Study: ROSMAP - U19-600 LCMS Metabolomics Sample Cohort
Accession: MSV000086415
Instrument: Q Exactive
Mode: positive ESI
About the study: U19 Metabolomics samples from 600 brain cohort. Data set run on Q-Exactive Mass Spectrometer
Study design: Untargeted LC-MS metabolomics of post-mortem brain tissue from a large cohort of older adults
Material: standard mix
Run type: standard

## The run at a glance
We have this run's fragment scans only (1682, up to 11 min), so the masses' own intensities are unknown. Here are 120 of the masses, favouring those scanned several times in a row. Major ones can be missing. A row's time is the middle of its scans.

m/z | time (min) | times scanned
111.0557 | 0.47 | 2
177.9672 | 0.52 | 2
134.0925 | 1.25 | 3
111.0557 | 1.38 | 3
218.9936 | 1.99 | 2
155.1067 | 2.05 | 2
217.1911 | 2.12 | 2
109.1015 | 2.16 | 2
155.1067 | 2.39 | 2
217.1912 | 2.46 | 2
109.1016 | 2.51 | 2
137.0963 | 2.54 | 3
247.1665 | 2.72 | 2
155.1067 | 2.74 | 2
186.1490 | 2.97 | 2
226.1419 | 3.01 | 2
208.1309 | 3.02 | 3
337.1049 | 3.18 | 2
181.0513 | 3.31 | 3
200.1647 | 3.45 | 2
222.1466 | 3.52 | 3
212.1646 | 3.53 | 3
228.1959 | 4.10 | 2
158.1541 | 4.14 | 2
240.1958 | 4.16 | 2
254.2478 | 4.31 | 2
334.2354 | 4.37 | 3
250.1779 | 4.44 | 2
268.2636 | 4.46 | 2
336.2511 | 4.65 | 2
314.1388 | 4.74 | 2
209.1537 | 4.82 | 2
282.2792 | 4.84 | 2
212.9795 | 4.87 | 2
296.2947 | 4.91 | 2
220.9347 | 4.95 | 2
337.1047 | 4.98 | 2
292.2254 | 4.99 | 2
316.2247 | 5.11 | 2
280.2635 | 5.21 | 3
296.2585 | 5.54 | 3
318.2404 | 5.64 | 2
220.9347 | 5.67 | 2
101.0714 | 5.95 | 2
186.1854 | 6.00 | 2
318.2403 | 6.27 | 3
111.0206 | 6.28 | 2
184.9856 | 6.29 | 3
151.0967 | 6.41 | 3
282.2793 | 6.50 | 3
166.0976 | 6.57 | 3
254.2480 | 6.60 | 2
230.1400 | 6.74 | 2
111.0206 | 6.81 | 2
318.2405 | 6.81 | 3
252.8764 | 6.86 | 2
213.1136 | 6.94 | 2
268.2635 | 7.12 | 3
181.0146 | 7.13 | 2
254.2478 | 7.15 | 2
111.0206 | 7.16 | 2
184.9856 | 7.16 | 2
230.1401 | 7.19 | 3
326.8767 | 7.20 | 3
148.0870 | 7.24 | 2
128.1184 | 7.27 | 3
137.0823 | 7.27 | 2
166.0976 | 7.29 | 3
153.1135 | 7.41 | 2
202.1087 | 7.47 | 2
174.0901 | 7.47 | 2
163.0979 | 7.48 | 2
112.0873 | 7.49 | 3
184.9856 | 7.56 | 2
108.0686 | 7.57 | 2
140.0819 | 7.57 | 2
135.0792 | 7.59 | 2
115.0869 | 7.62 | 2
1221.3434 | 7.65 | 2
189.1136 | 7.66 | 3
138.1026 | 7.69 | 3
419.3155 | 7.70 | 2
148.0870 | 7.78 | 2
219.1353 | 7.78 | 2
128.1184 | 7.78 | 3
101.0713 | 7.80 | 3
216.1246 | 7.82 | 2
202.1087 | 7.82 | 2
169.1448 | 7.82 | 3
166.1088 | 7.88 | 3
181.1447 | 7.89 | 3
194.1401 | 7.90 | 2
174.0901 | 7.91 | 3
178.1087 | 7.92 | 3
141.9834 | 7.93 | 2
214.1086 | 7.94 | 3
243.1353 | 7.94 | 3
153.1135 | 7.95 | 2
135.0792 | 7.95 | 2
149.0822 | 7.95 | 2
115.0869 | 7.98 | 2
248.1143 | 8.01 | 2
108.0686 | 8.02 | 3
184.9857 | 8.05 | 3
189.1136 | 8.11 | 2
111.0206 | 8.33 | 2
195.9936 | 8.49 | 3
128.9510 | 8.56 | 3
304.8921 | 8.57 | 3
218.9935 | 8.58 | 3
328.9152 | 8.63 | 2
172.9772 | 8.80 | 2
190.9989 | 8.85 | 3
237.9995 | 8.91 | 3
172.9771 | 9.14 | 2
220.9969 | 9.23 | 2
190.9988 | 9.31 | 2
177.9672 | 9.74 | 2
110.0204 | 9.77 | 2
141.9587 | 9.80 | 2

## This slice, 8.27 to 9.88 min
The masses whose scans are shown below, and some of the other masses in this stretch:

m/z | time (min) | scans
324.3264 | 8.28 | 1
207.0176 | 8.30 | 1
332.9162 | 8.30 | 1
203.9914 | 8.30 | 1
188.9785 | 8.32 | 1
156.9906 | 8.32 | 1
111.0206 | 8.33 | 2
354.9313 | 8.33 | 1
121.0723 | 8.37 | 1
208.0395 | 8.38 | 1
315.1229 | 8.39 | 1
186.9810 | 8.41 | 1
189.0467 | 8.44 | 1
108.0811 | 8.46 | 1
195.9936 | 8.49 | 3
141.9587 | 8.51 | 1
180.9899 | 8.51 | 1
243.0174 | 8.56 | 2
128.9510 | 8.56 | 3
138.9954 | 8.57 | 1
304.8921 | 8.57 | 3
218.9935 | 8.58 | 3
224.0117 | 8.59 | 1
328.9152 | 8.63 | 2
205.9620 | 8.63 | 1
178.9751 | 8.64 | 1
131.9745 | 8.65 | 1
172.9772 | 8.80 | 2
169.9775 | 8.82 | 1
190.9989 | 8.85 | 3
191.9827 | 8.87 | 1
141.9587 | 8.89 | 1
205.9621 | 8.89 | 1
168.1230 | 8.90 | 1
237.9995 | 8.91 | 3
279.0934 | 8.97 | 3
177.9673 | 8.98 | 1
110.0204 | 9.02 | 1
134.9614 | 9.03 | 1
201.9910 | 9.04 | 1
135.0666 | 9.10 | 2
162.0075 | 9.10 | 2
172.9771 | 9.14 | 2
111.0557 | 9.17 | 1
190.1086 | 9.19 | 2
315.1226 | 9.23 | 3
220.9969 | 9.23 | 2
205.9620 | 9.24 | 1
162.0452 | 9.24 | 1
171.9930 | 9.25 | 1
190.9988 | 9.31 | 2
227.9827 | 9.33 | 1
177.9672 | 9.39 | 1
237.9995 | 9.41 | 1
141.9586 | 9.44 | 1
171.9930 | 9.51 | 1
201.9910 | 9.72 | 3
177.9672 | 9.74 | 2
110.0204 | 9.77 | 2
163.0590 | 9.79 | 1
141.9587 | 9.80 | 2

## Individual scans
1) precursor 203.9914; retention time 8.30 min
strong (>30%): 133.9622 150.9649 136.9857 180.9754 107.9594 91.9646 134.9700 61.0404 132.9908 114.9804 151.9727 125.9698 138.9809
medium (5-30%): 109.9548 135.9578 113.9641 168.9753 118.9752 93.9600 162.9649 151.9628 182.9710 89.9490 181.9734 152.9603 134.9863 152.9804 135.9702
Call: Likely inorganic or metal-containing ion.

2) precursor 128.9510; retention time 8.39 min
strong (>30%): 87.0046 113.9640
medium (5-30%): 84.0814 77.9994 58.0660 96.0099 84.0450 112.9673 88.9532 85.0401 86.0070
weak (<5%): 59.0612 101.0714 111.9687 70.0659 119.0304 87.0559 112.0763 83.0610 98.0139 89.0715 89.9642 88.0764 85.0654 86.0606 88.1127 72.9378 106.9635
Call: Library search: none. Formula: undetermined.

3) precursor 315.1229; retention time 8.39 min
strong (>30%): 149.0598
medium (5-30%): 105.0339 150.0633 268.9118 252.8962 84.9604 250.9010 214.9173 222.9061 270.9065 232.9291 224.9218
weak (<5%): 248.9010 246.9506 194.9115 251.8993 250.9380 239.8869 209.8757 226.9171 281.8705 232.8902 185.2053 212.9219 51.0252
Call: Fragment formulas: 149.0598 C9H9O2+, 105.0339 C7H5O+. [M+H]+ of C18H18O5, probably Diethylene glycol dibenzoate, O=C(OCCOCCOC(=O)c1ccccc1)c1ccccc1.
Ranked candidates for C18H18O5 [M+H]+: Diethylene glycol dibenzoate, O=C(OCCOCCOC(=O)c1ccccc1)c1ccccc1 0.82; none of these 0.18

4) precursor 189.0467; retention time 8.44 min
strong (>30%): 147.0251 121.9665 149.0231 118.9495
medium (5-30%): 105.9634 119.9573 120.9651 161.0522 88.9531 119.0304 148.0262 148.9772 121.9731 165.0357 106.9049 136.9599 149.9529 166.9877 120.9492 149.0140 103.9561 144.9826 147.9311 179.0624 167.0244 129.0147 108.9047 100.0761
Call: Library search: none. Formula: undetermined. Precursor loses CO to 161.0522.

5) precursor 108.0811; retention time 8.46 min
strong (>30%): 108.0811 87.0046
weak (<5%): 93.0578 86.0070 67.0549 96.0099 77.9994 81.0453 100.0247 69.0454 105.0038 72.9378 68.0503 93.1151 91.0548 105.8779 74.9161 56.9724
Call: Ion formula probably C7H10N+. This spectrum alone may not be enough to confirm it.

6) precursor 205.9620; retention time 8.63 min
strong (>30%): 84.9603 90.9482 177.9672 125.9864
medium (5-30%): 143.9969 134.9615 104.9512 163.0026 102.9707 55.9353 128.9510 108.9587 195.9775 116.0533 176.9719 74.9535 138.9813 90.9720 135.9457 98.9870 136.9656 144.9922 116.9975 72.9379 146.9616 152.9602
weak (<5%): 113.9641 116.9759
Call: Likely inorganic or metal-containing ion.

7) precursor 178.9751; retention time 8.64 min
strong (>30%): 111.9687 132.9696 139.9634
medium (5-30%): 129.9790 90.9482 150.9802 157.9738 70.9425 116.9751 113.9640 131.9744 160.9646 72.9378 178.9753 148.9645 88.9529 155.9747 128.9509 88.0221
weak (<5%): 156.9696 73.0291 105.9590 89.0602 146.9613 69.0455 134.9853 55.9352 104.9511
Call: Likely inorganic or metal-containing ion.

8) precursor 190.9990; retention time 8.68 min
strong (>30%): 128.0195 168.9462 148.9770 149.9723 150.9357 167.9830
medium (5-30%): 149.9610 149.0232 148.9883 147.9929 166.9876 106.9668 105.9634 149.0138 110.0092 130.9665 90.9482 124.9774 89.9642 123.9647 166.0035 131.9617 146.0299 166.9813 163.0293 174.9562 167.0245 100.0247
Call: Likely inorganic or metal-containing ion.

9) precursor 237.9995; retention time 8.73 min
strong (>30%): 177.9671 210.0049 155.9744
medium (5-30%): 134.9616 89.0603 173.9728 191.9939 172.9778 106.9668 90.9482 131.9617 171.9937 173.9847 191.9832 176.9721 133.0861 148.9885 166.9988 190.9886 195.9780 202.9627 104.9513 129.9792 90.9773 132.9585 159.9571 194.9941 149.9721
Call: Likely inorganic or metal-containing ion.

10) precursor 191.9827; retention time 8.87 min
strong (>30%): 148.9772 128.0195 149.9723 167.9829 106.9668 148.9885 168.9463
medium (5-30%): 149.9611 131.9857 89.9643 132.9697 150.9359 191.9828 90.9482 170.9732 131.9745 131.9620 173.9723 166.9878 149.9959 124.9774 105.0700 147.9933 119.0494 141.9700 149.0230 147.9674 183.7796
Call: Likely inorganic or metal-containing ion.

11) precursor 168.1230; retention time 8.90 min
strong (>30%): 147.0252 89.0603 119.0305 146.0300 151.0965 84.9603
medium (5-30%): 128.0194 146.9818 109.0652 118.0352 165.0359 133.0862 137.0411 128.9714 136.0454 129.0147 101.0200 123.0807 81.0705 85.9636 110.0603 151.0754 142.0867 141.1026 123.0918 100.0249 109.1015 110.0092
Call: Fragments: 151.0965 C6H15O4+, 133.0862 C6H13O3+, 89.0603 C4H9O2+. C6H18NO4+; most likely C6H14O4 as [M+NH4]+. No structure assigned. Much of the strong signal is not assigned to this ion.

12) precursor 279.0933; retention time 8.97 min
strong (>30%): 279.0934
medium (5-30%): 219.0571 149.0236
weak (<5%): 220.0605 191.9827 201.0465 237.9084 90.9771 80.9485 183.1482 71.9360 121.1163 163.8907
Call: Ion formula probably C18H16OP+.

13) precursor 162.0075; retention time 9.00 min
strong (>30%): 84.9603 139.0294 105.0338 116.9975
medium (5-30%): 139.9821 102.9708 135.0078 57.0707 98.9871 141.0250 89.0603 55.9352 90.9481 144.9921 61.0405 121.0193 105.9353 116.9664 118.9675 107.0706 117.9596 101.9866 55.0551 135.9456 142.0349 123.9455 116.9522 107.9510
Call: Reads as calcium adduct ion (CaC4H7N2ONa+).

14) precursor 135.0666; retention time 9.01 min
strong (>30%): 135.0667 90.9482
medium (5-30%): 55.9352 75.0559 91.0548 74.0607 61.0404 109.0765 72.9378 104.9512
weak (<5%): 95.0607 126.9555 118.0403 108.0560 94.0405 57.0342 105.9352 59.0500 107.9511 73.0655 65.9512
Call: Assigned product ions: 118.0403 C6H4N3+, 108.0560 C5H6N3+, 95.0607 C5H7N2+, 94.0405 C4H4N3+. Ion formula probably C6H7N4+. Much of the strong signal is not assigned to this ion.

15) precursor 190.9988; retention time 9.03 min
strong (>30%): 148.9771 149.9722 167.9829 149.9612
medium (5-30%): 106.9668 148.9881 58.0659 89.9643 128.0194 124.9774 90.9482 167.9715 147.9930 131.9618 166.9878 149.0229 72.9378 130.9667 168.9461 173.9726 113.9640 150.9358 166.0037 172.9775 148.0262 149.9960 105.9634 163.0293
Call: Likely inorganic or metal-containing ion.

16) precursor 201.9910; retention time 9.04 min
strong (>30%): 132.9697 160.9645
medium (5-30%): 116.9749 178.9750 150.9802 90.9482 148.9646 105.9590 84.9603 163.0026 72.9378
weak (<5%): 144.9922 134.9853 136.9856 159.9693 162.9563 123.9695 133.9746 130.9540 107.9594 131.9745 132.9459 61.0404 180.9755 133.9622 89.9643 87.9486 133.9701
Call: Likely inorganic or metal-containing ion.

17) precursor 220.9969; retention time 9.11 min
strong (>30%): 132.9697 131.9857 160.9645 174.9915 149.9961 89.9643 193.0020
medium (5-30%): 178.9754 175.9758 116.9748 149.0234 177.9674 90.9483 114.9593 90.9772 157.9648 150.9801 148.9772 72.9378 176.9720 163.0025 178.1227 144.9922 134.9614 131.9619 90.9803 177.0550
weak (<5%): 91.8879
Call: Likely inorganic or metal-containing ion.

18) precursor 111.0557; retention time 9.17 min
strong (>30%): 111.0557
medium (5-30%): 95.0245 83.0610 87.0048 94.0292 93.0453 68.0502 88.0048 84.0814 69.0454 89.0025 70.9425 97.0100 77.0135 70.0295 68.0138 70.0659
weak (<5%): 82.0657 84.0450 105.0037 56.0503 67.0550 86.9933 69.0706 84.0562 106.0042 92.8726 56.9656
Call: Assigned ions: 95.0245 C4H3N2O+, 83.0610 C4H7N2+. The ion is C5H7N2O+.

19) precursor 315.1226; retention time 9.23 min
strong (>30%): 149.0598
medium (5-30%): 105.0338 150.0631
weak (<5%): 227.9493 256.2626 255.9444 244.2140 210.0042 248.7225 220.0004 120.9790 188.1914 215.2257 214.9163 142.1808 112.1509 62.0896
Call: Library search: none. Tentative formulas, best first: C18H19O5+, score 0.81. The first would be C18H18O5 as [M+H]+. If C18H19O5+: assigned ions: 149.0598 C9H9O2+, 105.0338 C7H5O+.

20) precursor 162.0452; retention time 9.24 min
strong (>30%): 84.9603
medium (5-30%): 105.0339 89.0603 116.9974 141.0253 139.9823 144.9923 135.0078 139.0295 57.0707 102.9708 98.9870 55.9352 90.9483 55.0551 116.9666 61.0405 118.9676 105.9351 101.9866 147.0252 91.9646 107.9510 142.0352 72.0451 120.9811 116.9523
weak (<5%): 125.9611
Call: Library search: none. Formula: undetermined. Precursor loses C3H9N to 102.9708. Low-mass fragments fit 89.0603 C4H9O2+.

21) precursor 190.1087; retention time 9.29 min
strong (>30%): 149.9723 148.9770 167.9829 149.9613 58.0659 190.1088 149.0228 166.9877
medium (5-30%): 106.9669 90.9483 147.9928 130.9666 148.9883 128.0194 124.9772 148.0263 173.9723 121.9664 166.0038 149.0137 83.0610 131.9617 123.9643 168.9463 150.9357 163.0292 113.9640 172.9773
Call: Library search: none. Formula: undetermined. Precursor loses C5H8O4 to 58.0659. Low-mass fragments fit 83.0610 C4H7N2+.

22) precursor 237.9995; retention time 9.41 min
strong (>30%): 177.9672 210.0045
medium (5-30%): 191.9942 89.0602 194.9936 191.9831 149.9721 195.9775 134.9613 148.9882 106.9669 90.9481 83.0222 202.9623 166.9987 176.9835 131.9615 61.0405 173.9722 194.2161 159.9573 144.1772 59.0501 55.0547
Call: Likely inorganic or metal-containing ion.

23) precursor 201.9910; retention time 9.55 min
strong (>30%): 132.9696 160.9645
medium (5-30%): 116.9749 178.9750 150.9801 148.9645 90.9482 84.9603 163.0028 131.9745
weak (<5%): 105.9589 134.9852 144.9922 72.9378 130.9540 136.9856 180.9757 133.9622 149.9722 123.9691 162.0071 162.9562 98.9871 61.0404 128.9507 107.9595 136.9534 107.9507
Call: Likely inorganic or metal-containing ion.

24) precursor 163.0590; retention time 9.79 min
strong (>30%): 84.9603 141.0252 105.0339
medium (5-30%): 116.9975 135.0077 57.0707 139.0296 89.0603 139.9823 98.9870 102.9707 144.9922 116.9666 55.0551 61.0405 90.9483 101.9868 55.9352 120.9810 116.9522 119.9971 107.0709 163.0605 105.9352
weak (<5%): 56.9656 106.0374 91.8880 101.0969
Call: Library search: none. Formula: undetermined. Low-mass fragments fit 107.0709 C4H11O3+, 89.0603 C4H9O2+.

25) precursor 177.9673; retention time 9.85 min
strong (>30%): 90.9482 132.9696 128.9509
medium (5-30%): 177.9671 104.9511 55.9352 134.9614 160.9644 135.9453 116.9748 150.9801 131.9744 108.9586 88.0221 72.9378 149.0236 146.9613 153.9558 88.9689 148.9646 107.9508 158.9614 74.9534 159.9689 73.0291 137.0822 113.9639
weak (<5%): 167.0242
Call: Likely inorganic or metal-containing ion.

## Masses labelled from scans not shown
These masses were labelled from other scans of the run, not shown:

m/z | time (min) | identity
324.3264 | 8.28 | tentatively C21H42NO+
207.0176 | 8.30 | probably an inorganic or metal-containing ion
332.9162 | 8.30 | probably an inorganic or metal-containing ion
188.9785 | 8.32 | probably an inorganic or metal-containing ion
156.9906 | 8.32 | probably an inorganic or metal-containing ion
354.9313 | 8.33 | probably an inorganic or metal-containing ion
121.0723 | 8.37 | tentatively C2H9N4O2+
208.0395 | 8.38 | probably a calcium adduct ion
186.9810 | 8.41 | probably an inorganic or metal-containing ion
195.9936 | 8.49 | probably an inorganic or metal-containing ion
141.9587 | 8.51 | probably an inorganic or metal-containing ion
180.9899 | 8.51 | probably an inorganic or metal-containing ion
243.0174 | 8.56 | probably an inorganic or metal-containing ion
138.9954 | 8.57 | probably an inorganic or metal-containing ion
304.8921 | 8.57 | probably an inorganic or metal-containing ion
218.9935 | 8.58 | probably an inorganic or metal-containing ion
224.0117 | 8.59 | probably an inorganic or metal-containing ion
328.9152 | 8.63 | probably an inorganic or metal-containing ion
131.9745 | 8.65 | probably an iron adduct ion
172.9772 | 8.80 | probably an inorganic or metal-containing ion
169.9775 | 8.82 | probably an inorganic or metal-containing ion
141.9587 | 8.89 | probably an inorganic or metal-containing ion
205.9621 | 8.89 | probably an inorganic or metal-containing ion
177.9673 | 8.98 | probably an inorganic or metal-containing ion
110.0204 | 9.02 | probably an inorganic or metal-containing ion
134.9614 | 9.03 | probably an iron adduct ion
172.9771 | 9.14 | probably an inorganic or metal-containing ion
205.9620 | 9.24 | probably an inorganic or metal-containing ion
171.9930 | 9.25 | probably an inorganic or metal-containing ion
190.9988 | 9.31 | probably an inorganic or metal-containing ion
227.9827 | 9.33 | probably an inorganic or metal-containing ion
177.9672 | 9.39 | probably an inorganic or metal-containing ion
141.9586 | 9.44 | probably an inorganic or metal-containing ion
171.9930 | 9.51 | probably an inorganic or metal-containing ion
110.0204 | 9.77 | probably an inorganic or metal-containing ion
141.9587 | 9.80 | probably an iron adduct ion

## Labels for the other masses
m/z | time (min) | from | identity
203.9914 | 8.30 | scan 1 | probably an inorganic or metal-containing ion
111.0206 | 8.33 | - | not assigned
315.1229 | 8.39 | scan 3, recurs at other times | likely Diethylene glycol dibenzoate, C18H18O5 [M+H]+, usually a lab contaminant (perhaps background, or a peak's tail)
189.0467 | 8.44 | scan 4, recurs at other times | not assigned (perhaps background, or a peak's tail)
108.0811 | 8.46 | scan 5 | tentatively C7H10N+
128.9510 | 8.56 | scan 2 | not assigned
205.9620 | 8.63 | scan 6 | probably an inorganic or metal-containing ion
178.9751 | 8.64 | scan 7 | probably an inorganic or metal-containing ion
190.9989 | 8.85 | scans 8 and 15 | probably an inorganic or metal-containing ion
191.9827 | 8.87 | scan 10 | probably an inorganic or metal-containing ion
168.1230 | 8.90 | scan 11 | probably C6H14O4 [M+NH4]+ (the spectrum may be mixed)
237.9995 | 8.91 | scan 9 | probably an inorganic or metal-containing ion
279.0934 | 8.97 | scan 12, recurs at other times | tentatively C18H16OP+ (perhaps background, or a peak's tail)
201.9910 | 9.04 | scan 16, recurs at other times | probably an inorganic or metal-containing ion (perhaps background, or a peak's tail)
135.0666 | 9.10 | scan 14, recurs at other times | tentatively C6H7N4+ (the spectrum may be mixed) (perhaps background, or a peak's tail)
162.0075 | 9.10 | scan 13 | probably a calcium adduct ion
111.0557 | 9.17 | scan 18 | probably C5H7N2O+
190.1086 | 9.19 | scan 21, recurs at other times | not assigned (perhaps background, or a peak's tail)
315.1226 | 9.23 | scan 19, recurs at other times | not assigned (perhaps background, or a peak's tail)
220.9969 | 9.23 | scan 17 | probably an inorganic or metal-containing ion
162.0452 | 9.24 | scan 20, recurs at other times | not assigned (perhaps background, or a peak's tail)
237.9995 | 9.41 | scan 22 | probably an inorganic or metal-containing ion
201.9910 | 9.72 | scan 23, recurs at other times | probably an inorganic or metal-containing ion (perhaps background, or a peak's tail)
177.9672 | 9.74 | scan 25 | probably an inorganic or metal-containing ion
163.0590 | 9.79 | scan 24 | not assigned